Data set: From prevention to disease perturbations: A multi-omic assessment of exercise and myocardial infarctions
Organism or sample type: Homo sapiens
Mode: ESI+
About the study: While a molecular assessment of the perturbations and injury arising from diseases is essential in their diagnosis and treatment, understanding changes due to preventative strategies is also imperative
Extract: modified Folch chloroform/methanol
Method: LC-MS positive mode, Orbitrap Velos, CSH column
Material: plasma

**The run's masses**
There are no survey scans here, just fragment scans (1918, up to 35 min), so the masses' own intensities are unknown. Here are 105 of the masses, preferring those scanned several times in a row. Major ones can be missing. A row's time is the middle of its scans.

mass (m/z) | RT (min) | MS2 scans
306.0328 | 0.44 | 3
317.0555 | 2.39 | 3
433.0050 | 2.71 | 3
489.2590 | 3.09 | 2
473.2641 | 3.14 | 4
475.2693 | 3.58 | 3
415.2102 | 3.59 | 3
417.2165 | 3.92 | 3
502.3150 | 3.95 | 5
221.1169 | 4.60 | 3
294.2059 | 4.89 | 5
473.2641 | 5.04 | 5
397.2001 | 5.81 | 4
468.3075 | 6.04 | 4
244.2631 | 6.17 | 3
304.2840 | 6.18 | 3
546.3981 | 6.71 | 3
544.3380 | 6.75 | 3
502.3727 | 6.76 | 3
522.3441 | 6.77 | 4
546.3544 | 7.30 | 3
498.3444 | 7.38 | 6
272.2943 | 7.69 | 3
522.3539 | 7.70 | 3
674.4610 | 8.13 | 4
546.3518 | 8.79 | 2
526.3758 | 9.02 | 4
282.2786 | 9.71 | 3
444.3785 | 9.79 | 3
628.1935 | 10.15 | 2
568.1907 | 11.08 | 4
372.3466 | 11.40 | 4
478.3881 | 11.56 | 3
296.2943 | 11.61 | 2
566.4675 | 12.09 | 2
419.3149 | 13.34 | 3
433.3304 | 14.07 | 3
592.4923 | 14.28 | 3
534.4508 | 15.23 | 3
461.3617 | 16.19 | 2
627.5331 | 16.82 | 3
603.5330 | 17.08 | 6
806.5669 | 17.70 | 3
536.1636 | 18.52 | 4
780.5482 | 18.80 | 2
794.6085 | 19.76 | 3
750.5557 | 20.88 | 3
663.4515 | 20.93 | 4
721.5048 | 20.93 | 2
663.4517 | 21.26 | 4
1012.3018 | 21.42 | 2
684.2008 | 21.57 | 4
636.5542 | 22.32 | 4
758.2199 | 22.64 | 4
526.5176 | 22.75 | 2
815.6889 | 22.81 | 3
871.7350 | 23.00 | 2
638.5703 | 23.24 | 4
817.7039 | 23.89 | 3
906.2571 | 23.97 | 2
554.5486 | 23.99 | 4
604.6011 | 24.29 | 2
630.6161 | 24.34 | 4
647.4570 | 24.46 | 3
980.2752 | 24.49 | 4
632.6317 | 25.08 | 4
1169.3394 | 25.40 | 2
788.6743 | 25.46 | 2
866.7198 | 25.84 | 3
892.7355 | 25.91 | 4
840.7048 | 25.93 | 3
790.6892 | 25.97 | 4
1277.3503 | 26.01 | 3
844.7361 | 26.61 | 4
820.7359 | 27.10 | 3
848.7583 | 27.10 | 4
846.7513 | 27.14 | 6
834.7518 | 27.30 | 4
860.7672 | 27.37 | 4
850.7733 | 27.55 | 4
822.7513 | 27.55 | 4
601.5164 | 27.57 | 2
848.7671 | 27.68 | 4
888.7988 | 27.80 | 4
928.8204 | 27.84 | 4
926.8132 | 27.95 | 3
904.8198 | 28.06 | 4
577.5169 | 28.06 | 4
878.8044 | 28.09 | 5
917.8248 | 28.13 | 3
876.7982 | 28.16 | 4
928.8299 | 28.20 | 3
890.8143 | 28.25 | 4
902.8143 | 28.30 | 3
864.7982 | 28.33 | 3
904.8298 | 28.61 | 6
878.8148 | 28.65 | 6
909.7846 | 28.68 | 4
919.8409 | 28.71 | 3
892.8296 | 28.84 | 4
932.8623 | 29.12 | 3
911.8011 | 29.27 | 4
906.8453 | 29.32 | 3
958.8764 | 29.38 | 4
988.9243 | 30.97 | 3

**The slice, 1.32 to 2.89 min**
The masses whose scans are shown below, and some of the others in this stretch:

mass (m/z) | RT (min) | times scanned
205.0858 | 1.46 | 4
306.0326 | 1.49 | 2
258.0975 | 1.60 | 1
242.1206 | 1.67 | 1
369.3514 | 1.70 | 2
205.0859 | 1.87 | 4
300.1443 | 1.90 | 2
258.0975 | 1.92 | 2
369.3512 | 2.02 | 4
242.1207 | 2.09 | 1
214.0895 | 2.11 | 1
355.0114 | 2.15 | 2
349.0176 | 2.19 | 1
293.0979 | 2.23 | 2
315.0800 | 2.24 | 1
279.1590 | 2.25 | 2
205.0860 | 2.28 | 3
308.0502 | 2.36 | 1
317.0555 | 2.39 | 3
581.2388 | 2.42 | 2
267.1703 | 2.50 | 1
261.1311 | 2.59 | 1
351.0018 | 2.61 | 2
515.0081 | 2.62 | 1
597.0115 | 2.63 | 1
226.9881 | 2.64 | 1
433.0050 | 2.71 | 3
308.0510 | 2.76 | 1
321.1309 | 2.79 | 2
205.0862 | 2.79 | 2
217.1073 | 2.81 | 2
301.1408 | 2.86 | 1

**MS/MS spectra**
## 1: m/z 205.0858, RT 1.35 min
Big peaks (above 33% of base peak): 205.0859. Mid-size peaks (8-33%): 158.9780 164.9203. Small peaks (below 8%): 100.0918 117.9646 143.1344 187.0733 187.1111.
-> Ion formula probably C12H13O3+. This scan alone may not settle the call.

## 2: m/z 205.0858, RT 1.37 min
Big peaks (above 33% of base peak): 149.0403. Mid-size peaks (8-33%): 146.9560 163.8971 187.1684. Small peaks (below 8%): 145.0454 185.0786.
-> Ion formula probably C12H13O3+. This scan alone may not settle the call. Some main peaks are unassigned, so the spectrum may be mixed.

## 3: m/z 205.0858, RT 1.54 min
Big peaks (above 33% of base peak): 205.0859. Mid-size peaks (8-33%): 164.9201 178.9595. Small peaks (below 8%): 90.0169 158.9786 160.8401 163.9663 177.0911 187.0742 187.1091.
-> Ion formula probably C12H13O3+. This scan alone may not settle the call.

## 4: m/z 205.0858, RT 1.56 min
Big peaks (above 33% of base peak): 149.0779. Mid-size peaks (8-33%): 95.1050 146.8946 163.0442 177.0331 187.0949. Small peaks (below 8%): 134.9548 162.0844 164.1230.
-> Ion formula probably C12H13O3+. This scan alone may not settle the call. Some main peaks are unassigned, so the spectrum may be mixed.

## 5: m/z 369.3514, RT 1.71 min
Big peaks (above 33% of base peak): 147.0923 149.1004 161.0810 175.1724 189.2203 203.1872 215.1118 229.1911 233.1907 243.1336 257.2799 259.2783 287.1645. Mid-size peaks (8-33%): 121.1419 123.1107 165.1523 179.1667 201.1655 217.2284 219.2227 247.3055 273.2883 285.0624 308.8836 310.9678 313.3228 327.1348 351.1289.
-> Composition C27H45+; not identified further. This scan alone may not settle the call. Some main peaks are unassigned, so the spectrum may be mixed.

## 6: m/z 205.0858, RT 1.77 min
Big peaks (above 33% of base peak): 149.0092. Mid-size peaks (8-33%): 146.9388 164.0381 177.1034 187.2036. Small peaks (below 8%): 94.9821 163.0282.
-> Ion formula probably C12H13O3+. This scan alone may not settle the call. Some main peaks are unassigned, so the spectrum may be mixed.

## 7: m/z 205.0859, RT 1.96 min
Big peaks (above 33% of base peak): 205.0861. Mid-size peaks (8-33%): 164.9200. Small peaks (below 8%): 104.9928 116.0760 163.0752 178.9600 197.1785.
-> Ion formula probably C12H13O3+. This scan alone may not settle the call.

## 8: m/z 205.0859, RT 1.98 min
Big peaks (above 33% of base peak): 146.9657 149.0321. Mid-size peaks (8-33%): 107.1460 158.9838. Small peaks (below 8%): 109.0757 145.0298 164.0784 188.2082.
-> Ion formula probably C12H13O3+. This scan alone may not settle the call. Some main peaks are unassigned, so the spectrum may be mixed.

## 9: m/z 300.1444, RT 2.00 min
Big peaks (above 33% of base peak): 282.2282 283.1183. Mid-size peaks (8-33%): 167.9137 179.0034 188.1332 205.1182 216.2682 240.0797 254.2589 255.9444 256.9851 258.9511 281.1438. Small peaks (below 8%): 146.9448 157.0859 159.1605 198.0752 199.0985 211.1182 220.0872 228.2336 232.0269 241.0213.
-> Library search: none. No formula scored well. Precursor loses NH3 to 283.1183. Low-mass fragments fit 157.0859 C8H13O3+.

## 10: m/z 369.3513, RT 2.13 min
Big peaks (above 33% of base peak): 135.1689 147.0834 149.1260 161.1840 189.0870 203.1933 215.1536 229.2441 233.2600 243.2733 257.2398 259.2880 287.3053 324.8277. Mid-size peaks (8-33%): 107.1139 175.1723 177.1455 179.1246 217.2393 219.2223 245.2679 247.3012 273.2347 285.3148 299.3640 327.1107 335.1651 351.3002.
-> Composition C27H45+; not identified further. This scan alone may not settle the call. Some main peaks are unassigned, so the spectrum may be mixed.

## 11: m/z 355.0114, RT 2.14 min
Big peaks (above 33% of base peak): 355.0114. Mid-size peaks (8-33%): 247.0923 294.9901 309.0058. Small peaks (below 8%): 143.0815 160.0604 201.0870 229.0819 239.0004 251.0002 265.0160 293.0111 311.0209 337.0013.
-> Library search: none. No formula scored well. Precursor loses CH2O2 to 309.0058, C2H4O2 to 294.9901. Low-mass fragments fit 143.0815 C6H11N2O2+.

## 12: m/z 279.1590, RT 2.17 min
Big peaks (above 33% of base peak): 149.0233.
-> Likely formula C16H22O4 ([M+H]+, ion C16H23O4+). Likely class: Benzene and substituted derivatives.
Peaks: 149.0233 C8H5O3+
Structure candidates for C16H22O4 [M+H]+, most likely first: Dibutyl phthalate, CCCCOC(=O)c1ccccc1C(=O)OCCCC, p=0.27 | Diisobutyl phthalate, CC(C)COC(=O)c1ccccc1C(=O)OCC(C)C, p=0.05 | Octyl hydrogen phthalate, CCCCCCCCOC(=O)c1ccccc1C(=O)O, p=0.04 | other, p=0.64

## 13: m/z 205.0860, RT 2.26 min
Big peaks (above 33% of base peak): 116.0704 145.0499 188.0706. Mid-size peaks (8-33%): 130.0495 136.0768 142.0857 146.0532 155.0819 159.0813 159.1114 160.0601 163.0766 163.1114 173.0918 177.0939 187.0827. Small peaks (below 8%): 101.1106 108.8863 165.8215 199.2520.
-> Ion formula probably C12H13O3+. This scan alone may not settle the call.

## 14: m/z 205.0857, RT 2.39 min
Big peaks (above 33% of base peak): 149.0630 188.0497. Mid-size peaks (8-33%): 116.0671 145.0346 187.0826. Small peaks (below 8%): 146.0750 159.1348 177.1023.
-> Ion formula probably C12H13O3+. This scan alone may not settle the call. Some main peaks are unassigned, so the spectrum may be mixed.

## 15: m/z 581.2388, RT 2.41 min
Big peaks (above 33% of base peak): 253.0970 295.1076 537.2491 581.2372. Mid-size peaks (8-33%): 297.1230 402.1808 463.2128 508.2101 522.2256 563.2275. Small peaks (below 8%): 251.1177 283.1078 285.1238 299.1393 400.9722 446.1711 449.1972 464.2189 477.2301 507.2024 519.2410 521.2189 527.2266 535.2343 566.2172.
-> Likely formula C33H32N4O6 ([M+H]+, ion C33H33N4O6+).
Peaks: 251.1177 C16H15N2O+ | 253.0970 C15H13N2O2+ | 283.1078 C16H15N2O3+ | 295.1076 C17H15N2O3+ | 297.1230 C17H17N2O3+ | 299.1393 C17H19N2O3+ | 402.1808 C24H24N3O3+ | 446.1711 C25H24N3O5+ | 507.2024 C30H27N4O4+ loss of C3H6O2 | 519.2410 C32H31N4O3+ loss of CH2O3 | 521.2189 C31H29N4O4+ loss of C2H4O2 | 527.2266 C30H31N4O5+ loss of C3H2O | 535.2343 C32H31N4O4+ loss of CH2O2 | 537.2491 C32H33N4O4+ loss of CO2 | 563.2275 C33H31N4O5+ loss of H2O | 581.2372 precursor

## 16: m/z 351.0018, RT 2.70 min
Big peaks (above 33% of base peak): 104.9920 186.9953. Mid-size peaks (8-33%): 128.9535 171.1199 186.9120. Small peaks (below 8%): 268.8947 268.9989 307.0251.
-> Likely salt cluster ion: C8H12O8Na5+.

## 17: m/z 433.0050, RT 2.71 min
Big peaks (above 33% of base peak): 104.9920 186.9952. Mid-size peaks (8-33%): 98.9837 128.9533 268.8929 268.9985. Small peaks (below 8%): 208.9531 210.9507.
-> Likely salt cluster ion: C10H15O10Na6+.

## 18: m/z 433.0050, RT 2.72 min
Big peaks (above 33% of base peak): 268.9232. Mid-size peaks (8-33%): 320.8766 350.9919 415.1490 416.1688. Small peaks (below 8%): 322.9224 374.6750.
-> Likely salt cluster ion: C10H15O10Na6+. This scan alone may not settle the call.

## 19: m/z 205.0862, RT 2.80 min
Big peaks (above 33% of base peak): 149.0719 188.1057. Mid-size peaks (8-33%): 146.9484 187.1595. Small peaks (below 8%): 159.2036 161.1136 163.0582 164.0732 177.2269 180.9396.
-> Ion formula probably C12H13O3+. This scan alone may not settle the call. Some main peaks are unassigned, so the spectrum may be mixed.

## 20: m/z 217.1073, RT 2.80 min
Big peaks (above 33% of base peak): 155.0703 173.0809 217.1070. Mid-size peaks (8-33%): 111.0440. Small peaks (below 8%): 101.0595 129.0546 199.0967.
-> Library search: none. Formula candidates: C10H17O5+, score 0.83. Top candidate: [M+H]+ of C10H16O5. Under C10H17O5+: fragment formulas: 199.0967 C10H15O4+, 173.0809 C8H13O4+, 155.0703 C8H11O3+, 111.0440 C6H7O2+, 101.0595 C5H9O2+. Precursor loses H2O to 199.0967.

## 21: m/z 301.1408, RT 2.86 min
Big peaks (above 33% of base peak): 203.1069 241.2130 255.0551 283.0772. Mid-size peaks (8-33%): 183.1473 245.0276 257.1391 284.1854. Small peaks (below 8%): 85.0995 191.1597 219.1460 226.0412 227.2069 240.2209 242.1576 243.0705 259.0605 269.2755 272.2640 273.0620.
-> Composition C16H22NaO4+; not identified further. Another ion of the same compound would help confirm this.

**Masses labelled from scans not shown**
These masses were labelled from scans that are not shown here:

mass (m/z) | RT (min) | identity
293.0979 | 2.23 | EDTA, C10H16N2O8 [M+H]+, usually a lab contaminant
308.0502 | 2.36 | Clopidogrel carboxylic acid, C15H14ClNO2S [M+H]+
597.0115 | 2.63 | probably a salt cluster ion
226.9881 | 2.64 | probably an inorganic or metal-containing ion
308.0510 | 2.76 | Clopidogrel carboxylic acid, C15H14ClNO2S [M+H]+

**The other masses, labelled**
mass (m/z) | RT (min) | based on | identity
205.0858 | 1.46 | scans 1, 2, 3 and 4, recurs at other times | tentatively C12H13O3+ (perhaps background, or a peak's tail)
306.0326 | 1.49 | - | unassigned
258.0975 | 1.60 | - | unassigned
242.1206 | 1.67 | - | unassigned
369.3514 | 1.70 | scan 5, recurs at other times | probably C27H45+ (the spectrum may be mixed) (perhaps background, or a peak's tail)
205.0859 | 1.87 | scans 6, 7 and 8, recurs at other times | tentatively C12H13O3+ (the spectrum may be mixed) (perhaps background, or a peak's tail)
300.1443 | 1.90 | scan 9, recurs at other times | unassigned (perhaps background, or a peak's tail)
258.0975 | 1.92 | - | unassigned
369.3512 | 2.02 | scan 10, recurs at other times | probably C27H45+ (the spectrum may be mixed) (perhaps background, or a peak's tail)
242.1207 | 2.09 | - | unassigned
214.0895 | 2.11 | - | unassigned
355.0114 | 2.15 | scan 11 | unassigned
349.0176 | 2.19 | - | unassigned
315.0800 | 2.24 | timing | probably [M+Na]+ of the molecule that gives 293.0979 (EDTA), usually a lab contaminant
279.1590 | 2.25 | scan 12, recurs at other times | probably C16H22O4 [M+H]+ (perhaps background, or a peak's tail)
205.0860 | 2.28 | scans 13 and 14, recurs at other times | tentatively C12H13O3+ (perhaps background, or a peak's tail)
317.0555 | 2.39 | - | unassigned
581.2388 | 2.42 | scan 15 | probably C33H32N4O6 [M+H]+
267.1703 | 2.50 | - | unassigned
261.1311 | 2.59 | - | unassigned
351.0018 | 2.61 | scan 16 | probably a salt cluster ion
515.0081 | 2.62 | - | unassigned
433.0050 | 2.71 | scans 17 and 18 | probably a salt cluster ion
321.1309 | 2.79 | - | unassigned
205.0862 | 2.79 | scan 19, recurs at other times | tentatively C12H13O3+ (the spectrum may be mixed) (perhaps background, or a peak's tail)
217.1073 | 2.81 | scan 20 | unassigned
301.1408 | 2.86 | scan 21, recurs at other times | probably C16H22NaO4+ (perhaps background, or a peak's tail)

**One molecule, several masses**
- At 2.23 min, 2 masses probably come from one molecule, EDTA (C10H16N2O8), usually a lab contaminant: 293.0979 [M+H]+ and 315.0800 [M+Na]+.